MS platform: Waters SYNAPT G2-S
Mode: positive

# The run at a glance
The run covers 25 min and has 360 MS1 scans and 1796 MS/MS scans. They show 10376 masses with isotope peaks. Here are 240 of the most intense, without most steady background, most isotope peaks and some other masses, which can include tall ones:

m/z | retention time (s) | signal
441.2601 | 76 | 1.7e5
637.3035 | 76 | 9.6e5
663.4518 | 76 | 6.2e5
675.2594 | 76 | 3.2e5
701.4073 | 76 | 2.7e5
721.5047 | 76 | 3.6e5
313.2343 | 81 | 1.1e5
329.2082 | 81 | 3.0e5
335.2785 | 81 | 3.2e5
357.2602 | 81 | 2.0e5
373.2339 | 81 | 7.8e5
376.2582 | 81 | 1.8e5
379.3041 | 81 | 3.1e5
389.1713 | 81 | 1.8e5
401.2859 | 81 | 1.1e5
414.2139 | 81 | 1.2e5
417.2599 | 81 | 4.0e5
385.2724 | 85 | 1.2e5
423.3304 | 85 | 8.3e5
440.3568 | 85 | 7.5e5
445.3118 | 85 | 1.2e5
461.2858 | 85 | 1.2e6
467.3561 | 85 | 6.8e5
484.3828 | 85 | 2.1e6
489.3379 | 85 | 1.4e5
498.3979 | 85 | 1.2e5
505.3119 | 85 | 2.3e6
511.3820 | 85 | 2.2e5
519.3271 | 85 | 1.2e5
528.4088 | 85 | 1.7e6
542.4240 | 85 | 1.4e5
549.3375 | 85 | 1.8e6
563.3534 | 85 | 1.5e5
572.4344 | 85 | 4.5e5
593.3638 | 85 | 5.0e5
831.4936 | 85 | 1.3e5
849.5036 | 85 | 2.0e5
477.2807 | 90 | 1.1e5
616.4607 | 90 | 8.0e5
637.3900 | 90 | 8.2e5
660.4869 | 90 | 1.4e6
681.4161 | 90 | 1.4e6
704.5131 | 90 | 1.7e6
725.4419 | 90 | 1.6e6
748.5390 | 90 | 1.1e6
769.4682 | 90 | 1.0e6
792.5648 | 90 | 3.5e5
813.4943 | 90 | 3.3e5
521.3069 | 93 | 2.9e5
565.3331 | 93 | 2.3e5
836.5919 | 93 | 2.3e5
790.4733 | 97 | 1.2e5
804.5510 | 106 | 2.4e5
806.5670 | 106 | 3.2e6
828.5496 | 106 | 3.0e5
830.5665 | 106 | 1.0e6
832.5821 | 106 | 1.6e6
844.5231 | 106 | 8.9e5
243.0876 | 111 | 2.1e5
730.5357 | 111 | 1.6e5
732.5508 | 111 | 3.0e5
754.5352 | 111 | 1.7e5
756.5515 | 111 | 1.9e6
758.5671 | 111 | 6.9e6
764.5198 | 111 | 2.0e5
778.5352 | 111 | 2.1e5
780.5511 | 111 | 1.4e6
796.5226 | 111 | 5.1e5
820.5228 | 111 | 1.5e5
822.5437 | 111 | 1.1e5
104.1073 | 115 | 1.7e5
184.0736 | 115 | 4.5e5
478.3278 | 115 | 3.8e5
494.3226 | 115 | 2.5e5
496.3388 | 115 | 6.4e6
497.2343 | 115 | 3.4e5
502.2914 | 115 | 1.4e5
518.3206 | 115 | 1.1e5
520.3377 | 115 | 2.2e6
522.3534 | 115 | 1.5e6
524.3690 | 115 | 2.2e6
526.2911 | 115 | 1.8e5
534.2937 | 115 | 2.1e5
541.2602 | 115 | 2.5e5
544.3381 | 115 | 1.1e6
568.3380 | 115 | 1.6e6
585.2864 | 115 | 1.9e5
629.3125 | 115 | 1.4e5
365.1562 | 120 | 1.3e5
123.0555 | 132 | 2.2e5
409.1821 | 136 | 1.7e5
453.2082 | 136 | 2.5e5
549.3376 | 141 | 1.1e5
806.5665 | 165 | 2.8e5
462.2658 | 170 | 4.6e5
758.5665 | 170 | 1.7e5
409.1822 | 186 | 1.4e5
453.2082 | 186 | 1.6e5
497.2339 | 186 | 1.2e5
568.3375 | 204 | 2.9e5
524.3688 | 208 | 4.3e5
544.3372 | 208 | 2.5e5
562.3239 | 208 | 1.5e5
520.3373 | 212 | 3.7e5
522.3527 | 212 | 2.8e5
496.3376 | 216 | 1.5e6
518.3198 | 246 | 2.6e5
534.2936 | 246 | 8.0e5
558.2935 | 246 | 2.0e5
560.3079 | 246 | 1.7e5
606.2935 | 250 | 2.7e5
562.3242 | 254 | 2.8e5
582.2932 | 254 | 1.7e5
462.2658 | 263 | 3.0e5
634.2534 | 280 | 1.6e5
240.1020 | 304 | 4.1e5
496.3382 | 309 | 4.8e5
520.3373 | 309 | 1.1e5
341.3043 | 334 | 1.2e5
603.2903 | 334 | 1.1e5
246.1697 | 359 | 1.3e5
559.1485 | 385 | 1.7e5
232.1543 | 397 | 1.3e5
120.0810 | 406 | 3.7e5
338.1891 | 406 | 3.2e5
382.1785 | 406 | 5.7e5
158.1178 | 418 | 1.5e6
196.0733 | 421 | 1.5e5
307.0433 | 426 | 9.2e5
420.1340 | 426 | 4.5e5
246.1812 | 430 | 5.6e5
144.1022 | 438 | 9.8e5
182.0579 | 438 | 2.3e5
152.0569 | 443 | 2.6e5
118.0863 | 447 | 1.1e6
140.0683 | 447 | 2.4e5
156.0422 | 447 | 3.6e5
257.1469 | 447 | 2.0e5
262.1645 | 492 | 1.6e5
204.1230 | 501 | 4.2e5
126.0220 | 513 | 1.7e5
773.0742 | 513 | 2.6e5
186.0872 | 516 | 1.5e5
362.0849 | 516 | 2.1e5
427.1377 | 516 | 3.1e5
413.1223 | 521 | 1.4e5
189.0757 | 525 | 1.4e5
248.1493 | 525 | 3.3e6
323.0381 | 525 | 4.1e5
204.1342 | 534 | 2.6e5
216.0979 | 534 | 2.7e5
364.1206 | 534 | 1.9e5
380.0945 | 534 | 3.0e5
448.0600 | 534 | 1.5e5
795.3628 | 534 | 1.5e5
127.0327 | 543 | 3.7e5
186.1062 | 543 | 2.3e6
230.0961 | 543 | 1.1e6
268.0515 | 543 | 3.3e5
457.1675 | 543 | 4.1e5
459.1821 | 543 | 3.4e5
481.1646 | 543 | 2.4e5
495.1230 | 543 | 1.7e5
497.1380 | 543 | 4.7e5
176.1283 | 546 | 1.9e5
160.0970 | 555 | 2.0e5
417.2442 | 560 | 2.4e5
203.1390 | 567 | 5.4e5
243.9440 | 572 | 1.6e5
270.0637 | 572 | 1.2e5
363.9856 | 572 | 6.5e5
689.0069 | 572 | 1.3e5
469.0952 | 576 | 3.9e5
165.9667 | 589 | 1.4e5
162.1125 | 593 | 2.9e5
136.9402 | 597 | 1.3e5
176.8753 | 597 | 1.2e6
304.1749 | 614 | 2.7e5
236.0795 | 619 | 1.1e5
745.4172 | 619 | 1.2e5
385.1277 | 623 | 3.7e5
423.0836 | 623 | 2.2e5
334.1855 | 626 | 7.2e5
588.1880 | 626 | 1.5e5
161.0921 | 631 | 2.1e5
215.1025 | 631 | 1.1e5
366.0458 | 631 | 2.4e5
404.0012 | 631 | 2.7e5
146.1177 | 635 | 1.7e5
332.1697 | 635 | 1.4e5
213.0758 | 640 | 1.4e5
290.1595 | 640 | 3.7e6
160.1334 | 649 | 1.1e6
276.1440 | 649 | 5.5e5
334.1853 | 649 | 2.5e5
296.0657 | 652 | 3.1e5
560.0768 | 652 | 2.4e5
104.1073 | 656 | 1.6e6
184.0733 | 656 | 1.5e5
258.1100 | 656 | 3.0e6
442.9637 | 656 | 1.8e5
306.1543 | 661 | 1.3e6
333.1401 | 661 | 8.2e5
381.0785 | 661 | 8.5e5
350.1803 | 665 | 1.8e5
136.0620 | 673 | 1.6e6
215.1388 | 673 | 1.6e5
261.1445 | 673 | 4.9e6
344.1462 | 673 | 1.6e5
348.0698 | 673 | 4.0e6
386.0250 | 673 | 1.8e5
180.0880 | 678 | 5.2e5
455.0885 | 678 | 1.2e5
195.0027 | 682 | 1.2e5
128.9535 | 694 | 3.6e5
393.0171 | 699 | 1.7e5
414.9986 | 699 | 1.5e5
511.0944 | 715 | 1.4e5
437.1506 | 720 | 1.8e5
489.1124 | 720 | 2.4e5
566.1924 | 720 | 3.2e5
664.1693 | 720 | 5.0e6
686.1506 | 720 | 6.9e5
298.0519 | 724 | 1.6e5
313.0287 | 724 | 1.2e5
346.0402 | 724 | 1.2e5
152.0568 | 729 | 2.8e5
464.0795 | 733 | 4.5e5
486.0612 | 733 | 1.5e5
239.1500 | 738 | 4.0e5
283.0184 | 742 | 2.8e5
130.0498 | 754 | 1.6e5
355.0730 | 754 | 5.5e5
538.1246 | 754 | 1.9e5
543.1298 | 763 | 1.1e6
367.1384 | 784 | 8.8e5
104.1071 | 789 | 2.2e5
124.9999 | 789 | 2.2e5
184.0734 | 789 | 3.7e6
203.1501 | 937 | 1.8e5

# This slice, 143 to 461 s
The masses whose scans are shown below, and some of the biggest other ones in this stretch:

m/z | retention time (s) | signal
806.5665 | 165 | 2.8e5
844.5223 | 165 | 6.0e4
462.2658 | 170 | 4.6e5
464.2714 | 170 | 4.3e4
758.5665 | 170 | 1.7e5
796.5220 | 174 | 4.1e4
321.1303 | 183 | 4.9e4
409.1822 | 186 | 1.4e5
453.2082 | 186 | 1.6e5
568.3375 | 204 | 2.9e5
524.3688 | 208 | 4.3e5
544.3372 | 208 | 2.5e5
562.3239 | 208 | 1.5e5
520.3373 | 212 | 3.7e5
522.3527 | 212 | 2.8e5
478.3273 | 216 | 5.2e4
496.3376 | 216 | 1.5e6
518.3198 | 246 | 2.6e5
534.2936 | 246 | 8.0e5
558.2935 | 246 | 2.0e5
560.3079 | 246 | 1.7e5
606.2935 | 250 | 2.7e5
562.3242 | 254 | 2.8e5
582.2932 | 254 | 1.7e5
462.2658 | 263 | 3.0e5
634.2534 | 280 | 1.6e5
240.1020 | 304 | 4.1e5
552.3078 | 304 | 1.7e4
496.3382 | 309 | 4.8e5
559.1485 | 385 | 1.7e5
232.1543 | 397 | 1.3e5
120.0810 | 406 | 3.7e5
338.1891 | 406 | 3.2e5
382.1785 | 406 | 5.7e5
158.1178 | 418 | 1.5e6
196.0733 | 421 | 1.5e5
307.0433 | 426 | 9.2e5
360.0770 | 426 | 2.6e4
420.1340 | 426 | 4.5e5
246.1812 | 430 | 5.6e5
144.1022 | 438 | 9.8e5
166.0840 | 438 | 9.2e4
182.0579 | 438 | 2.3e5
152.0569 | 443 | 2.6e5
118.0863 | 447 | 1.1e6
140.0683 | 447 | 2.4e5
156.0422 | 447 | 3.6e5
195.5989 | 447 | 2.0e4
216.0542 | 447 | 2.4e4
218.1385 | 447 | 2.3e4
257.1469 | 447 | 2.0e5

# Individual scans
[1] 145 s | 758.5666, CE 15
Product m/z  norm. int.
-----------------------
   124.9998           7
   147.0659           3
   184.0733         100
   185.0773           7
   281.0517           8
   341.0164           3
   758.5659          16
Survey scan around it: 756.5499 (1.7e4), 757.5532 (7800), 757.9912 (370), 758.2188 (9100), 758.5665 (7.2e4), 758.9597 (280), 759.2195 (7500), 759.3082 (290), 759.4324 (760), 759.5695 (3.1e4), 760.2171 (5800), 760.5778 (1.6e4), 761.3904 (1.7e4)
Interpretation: Lipid: PC 34:2 (C42H80NO8P, [M+H]+).
Fragment ions: 758.5659 C42H81NO8P+ precursor; 184.0733 C5H15NO4P+; 124.9998 C2H6O4P+

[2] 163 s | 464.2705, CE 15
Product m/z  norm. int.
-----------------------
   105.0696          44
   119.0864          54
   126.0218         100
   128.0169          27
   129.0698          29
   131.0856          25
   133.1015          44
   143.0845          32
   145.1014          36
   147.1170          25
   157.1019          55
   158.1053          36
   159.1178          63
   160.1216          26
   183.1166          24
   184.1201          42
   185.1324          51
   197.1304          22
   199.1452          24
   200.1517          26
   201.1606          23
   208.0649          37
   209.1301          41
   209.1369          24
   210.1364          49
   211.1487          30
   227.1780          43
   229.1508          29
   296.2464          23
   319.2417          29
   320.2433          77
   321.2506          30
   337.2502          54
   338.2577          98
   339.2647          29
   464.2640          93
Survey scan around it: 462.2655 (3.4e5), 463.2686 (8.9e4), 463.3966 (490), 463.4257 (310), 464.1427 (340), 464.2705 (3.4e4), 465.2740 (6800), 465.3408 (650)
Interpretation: Small ions: 157.1019 C12H13+, 147.1170 C11H15+, 145.1014 C11H13+, 133.1015 C10H13+, 131.0856 C10H11+, 129.0698 C10H9+, 119.0864 C9H11+, 105.0696 C8H9+.

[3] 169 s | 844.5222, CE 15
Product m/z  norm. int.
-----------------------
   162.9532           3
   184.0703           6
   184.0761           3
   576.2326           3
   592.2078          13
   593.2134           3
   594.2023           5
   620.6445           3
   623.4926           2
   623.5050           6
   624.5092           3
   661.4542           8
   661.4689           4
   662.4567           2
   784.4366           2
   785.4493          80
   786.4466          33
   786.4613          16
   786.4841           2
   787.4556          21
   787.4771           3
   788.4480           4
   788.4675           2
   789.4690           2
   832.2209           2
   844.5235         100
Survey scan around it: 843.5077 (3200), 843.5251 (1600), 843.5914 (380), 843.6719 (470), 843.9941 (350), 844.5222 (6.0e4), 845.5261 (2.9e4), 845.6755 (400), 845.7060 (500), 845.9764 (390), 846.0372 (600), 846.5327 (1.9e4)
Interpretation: Probably PC 38:6, C46H80NO8P, as [M+K]+. This ion alone may not settle the call. Confidence 0.76.
Fragment ions: 844.5235 C46H80KNO8P+ precursor; 787.4556 C42H71KNO8P+•; 786.4613 C43H72KO8P+•; 786.4466 C42H70KNO8P+ (C4H10 lost); 785.4493 C43H71KO8P+ (C3H9N lost); 623.5050 C41H67O4+; 184.0761 C12H10NO+

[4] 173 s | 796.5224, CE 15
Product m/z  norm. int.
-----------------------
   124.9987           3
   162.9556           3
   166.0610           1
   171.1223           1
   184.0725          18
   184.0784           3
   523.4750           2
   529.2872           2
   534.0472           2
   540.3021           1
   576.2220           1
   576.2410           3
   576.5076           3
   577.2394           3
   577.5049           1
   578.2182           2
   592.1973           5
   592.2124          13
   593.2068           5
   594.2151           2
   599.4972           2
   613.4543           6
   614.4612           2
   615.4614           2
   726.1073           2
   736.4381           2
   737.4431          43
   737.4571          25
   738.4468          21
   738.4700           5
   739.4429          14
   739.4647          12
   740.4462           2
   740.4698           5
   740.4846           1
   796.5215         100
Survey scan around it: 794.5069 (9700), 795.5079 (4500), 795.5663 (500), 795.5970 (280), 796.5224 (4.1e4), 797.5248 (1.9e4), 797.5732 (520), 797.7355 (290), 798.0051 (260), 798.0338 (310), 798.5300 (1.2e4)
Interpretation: This mass peaks at the same time as that of scan 1, and the two masses fit one molecule, C42H80NO8P, as [M+H]+ there and [M+K]+ here. That would make the ion C42H80KNO8P+.

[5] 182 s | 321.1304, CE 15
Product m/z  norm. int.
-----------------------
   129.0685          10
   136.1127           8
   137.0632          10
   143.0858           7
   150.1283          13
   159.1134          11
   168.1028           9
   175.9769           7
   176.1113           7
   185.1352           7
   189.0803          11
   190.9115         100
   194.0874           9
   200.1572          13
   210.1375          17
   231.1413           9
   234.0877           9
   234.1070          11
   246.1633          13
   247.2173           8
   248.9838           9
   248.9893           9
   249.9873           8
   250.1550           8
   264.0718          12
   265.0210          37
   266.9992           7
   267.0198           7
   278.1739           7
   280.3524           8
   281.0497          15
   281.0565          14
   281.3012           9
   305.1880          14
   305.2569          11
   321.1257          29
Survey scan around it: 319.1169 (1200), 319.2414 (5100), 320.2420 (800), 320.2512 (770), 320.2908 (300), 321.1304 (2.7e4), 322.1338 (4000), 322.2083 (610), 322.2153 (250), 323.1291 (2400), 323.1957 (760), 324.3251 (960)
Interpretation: Small ions: 143.0858 C11H11+.

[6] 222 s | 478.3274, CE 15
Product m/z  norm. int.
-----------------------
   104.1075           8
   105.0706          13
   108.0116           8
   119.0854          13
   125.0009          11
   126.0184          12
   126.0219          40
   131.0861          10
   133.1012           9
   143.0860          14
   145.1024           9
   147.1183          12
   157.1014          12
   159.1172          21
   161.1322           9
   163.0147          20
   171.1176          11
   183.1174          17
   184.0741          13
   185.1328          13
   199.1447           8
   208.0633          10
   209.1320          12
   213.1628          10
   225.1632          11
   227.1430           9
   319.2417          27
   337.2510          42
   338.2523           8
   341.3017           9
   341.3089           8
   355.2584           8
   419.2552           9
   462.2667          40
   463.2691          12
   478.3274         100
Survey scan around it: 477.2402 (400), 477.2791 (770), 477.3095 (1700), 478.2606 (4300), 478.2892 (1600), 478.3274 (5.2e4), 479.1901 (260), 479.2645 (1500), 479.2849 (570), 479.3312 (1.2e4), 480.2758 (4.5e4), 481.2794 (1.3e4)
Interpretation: Probably LPC 16:0, C24H50NO7P, as [M+H-H2O]+. This ion alone may not settle the call. Confidence 0.75.
Fragment ions: 478.3274 C24H49NO6P+ precursor; 419.2552 C21H40O6P+ (C3H9N lost); 337.2510 C17H38O4P+ (C7H11NO2 lost); 227.1430 C16H19O+; 225.1632 C17H21+; 213.1628 C16H21+; 209.1320 C16H17+; 185.1328 C14H17+; 184.0741 C5H15NO4P+; 183.1174 C14H15+; 171.1176 C13H15+; 163.0147 C5H8O4P+; 161.1322 C12H17+; 159.1172 C12H15+; 157.1014 C12H13+; 143.0860 C11H11+; 133.1012 C10H13+; 131.0861 C10H11+; 126.0184 C5H4NO3+; 125.0009 C2H6O4P+; 119.0854 C9H11+; 105.0706 C8H9+; 104.1075 C5H14NO+

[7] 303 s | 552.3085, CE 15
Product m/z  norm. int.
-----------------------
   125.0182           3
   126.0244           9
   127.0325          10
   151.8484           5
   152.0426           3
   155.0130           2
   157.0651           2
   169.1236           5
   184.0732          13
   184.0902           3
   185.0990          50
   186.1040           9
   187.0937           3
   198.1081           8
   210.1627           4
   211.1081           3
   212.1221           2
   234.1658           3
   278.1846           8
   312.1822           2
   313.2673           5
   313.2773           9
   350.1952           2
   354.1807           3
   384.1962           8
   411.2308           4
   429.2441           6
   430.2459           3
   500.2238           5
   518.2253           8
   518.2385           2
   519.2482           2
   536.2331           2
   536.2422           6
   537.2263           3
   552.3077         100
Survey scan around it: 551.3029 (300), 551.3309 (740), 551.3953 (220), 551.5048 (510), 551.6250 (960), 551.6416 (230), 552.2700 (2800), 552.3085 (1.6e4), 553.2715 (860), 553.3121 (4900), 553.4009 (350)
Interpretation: Candidate ion formulas, none certain: C28H46N3O6S+, score 0.14.

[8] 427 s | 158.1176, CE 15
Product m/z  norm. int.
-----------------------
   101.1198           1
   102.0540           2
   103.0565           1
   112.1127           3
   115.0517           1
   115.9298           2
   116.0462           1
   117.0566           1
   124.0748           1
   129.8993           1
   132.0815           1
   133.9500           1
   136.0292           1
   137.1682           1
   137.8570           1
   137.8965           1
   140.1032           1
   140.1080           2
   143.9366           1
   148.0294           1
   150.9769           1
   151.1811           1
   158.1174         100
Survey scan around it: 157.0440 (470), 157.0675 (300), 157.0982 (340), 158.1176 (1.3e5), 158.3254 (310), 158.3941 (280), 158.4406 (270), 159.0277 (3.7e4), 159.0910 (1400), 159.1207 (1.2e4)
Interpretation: Best ion formula, uncertain: C8H16NO2+.

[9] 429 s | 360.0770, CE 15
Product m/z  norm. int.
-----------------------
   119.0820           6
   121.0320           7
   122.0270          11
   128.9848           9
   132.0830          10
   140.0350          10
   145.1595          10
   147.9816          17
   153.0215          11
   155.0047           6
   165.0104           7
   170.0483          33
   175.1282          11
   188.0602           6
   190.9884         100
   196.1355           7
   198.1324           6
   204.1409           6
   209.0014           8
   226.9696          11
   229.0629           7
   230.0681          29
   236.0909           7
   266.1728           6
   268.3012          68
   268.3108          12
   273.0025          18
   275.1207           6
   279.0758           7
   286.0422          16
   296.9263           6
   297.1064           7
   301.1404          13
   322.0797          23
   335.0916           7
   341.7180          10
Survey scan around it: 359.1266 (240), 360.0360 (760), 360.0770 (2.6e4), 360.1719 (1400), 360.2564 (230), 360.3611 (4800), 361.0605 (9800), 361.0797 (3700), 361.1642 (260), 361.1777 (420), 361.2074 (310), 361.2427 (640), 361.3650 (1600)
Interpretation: Small ions: 145.1595 C9H21O+, 140.0350 C6H6NO3+.

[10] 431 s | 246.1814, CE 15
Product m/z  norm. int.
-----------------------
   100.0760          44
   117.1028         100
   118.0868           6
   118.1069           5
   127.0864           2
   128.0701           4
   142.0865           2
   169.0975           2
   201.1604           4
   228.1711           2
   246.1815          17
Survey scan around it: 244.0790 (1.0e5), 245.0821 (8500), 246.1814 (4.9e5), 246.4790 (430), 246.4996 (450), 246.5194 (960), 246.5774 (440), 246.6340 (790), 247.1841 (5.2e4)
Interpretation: Candidate ion formulas, none certain: C11H24N3O3+, score 0.60. Top candidate: [M+H]+ of C11H23N3O3. Under C11H24N3O3+: fragments: 128.0701 C6H10NO2+, 118.0868 C5H12NO2+, 117.1028 C5H13N2O+, 100.0760 C5H10NO+.

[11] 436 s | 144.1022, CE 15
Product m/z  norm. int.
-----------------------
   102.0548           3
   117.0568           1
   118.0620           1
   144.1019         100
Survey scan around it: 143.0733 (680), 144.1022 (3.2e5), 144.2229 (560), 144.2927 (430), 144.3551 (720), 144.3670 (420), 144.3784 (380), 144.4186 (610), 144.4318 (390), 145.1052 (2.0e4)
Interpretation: Best ion formula, uncertain: C7H14NO2+. Confidence 0.87.
Fragment ions: 144.1019 C7H14NO2+ precursor; 102.0548 C4H8NO2+ (C3H6 lost)

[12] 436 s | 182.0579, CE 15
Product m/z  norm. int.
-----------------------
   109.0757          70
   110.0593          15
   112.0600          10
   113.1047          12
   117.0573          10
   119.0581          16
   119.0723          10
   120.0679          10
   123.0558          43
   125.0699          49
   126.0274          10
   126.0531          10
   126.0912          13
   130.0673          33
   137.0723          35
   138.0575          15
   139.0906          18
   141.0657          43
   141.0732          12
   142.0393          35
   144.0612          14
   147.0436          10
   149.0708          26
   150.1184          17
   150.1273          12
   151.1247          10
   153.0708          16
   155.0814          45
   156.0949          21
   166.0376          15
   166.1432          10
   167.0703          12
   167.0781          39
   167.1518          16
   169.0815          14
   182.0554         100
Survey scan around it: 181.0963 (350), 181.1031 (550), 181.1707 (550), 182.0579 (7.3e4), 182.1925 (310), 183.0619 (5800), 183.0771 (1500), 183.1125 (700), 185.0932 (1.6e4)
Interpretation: Elutes with scan 11, and the two masses fit one molecule, C7H13NO2, as [M+H]+ there and [M+K]+ here. So this ion is probably C7H13KNO2+.

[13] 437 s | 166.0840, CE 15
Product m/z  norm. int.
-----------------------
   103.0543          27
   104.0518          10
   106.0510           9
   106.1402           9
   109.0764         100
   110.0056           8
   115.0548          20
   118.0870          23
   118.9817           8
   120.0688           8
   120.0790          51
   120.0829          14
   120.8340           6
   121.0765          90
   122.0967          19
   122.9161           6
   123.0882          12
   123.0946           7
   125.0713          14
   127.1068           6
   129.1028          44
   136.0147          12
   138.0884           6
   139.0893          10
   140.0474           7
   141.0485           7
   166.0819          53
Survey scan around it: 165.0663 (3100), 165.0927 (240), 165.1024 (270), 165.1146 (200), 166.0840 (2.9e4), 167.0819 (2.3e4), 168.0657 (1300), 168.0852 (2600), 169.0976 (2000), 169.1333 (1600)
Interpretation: Comes out with scan 11, and the two masses fit one molecule, C7H13NO2, as [M+H]+ there and [M+Na]+ here. So this ion is probably C7H13NNaO2+.

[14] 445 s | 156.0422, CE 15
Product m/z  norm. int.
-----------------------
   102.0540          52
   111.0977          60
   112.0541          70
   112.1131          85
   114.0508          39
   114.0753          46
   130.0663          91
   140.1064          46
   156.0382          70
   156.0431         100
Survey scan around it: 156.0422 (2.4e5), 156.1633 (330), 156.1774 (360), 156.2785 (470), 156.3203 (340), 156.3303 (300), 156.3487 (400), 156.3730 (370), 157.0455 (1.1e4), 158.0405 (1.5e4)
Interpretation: Best ion formula, uncertain: C5H11KNO2+. This ion alone may not settle the call. Some main peaks are unassigned, so the spectrum may be mixed.

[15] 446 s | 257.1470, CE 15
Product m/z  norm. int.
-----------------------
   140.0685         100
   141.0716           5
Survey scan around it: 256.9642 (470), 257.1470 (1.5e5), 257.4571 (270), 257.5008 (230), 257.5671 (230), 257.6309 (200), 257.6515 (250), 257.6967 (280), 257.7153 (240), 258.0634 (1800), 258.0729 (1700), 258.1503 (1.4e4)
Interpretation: Elutes with scan 14, and the two masses fit one molecule, C5H11NO2, as [M+K]+ there and [2M+Na]+ here. That would make the ion C10H22N2NaO4+.
Fragment ions: 140.0685 C5H11NNaO2+ (C5H11NO2 lost)

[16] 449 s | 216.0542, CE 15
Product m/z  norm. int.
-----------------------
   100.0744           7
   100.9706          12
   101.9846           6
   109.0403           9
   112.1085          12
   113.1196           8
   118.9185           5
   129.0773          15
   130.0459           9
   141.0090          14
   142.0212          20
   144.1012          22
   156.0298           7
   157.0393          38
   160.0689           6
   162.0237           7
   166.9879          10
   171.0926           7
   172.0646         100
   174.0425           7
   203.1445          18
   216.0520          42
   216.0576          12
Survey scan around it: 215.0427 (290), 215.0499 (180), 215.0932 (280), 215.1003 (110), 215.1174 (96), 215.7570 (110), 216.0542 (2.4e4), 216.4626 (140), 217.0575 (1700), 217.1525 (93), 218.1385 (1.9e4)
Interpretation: Losses from the precursor: CO2 to 172.0646.

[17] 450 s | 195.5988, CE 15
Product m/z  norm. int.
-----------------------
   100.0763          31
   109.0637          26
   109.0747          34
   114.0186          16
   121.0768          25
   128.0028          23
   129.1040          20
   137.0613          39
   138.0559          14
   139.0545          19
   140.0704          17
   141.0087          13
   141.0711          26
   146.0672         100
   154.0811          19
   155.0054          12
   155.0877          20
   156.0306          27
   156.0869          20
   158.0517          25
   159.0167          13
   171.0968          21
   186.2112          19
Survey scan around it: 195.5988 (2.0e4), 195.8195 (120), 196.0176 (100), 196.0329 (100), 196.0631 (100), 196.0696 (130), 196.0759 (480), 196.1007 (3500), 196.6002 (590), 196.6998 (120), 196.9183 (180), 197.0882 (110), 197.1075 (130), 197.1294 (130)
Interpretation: Not annotated.

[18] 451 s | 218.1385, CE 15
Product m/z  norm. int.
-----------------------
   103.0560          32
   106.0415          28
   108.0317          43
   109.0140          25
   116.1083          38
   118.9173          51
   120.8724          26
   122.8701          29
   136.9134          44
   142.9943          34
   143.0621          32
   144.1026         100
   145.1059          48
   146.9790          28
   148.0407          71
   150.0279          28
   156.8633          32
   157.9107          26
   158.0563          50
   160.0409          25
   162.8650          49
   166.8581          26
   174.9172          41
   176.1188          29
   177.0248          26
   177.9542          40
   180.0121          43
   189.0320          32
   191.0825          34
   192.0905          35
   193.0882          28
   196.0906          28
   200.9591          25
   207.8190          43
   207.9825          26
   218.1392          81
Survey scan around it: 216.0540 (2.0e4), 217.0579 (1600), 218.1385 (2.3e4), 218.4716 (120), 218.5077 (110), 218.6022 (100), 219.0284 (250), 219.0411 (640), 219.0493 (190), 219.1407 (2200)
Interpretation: Best ion formula, uncertain: C10H20NO4+. Some main peaks are unassigned, so the spectrum may be mixed.

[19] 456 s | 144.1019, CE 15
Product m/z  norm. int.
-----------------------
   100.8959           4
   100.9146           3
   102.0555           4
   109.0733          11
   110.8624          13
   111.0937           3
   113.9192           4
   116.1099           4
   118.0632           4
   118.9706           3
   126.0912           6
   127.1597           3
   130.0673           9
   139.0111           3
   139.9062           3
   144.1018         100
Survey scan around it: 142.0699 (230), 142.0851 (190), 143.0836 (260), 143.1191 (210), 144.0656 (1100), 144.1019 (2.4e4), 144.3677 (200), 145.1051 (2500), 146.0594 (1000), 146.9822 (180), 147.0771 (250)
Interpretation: Best ion formula, uncertain: C7H14NO2+. This scan alone may not settle the call.

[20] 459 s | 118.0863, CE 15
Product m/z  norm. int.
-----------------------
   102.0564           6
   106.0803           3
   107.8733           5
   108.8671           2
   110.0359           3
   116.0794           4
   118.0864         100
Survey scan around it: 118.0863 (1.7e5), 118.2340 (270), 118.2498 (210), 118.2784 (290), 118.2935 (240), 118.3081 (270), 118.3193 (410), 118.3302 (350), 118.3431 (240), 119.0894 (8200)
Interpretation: This mass peaks at the same time as that of scan 14, and together they fit one molecule, C5H11NO2, as [M+K]+ there and [M+H]+ here. That would make the ion C5H12NO2+.

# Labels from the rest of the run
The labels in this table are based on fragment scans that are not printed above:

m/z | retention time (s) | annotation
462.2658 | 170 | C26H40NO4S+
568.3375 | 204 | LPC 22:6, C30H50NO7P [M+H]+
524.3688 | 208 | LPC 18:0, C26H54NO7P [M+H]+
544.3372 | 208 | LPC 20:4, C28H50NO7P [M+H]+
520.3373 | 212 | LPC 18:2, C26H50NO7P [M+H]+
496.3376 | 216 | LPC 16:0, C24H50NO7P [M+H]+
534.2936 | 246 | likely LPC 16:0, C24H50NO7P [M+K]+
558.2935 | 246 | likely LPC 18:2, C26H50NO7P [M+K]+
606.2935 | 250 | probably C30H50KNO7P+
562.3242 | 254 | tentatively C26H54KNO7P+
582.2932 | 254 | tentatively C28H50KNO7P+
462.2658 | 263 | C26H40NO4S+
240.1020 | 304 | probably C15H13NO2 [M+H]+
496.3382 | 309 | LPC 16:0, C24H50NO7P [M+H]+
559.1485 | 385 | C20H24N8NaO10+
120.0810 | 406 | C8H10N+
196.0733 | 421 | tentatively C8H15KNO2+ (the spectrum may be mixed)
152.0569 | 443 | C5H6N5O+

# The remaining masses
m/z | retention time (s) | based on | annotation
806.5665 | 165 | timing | probably [M+H]+ of the molecule that gives 844.5223 (likely PC 38:6)
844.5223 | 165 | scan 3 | likely PC 38:6, C46H80NO8P [M+K]+
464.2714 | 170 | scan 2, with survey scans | probably an isotope peak of 462.2658
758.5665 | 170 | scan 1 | PC 34:2, C42H80NO8P [M+H]+
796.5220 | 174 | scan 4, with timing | probably [M+K]+ of the molecule that gives 758.5665 (PC 34:2)
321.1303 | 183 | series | likely an ethoxylated polymer, in a series 44.026 Da apart in neutral mass
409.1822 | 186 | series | likely an ethoxylated polymer, in a series 44.026 Da apart in neutral mass
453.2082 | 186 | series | likely an ethoxylated polymer, in a series 44.026 Da apart in neutral mass
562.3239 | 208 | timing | probably [M+K]+ of the molecule that gives 524.3688 (LPC 18:0)
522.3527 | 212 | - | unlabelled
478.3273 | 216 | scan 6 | likely LPC 16:0, C24H50NO7P [M+H-H2O]+
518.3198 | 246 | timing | probably [M+Na]+ of the molecule that gives 534.2936 (likely LPC 16:0)
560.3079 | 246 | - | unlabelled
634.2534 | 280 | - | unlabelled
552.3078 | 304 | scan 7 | unlabelled
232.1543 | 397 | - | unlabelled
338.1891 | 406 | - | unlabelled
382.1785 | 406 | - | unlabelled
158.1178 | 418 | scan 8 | tentatively C8H16NO2+
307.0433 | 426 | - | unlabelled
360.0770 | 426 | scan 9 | unlabelled
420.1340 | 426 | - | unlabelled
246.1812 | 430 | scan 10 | unlabelled
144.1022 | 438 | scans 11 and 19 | tentatively C7H14NO2+, which with 166.0840 and 182.0579 fits [M+H]+ of C7H13NO2
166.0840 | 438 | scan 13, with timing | probably [M+Na]+ of the molecule that gives 144.1022 (tentatively C7H13NO2)
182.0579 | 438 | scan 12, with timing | probably [M+K]+ of the molecule that gives 144.1022 (tentatively C7H13NO2)
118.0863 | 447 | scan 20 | tentatively C5H12NO2+, which with 140.0683, 156.0422 and 257.1469 fits [M+H]+ of C5H11NO2
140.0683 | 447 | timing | probably [M+Na]+ of the molecule that gives 118.0863 (tentatively C5H11NO2)
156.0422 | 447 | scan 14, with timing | probably [M+K]+ of the molecule that gives 118.0863 (tentatively C5H11NO2)
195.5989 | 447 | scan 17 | unlabelled
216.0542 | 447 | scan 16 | unlabelled
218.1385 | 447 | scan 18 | tentatively C10H20NO4+ (the spectrum may be mixed)
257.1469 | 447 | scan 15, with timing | probably [2M+Na]+ of the molecule that gives 118.0863 (tentatively C5H11NO2)

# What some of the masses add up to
- At 165 s, 2 masses probably come from one molecule, likely PC 38:6 (C46H80NO8P): 844.5223 [M+K]+ and 806.5665 [M+H]+.
- At 170 s, 2 masses probably come from one molecule, PC 34:2 (C42H80NO8P): 758.5665 [M+H]+ and 796.5220 [M+K]+.
- At 208 s, 2 masses probably come from one molecule, LPC 18:0 (C26H54NO7P): 524.3688 [M+H]+ and 562.3239 [M+K]+.
- At 246 s, 2 masses probably come from one molecule, likely LPC 16:0 (C24H50NO7P): 534.2936 [M+K]+ and 518.3198 [M+Na]+.
- At 438 s, 3 masses probably come from one molecule, C7H13NO2: 144.1022 [M+H]+, 166.0840 [M+Na]+ and 182.0579 [M+K]+.
- At 447 s, 4 masses probably come from one molecule, C5H11NO2: 118.0863 [M+H]+, 140.0683 [M+Na]+, 156.0422 [M+K]+ and 257.1469 [2M+Na]+.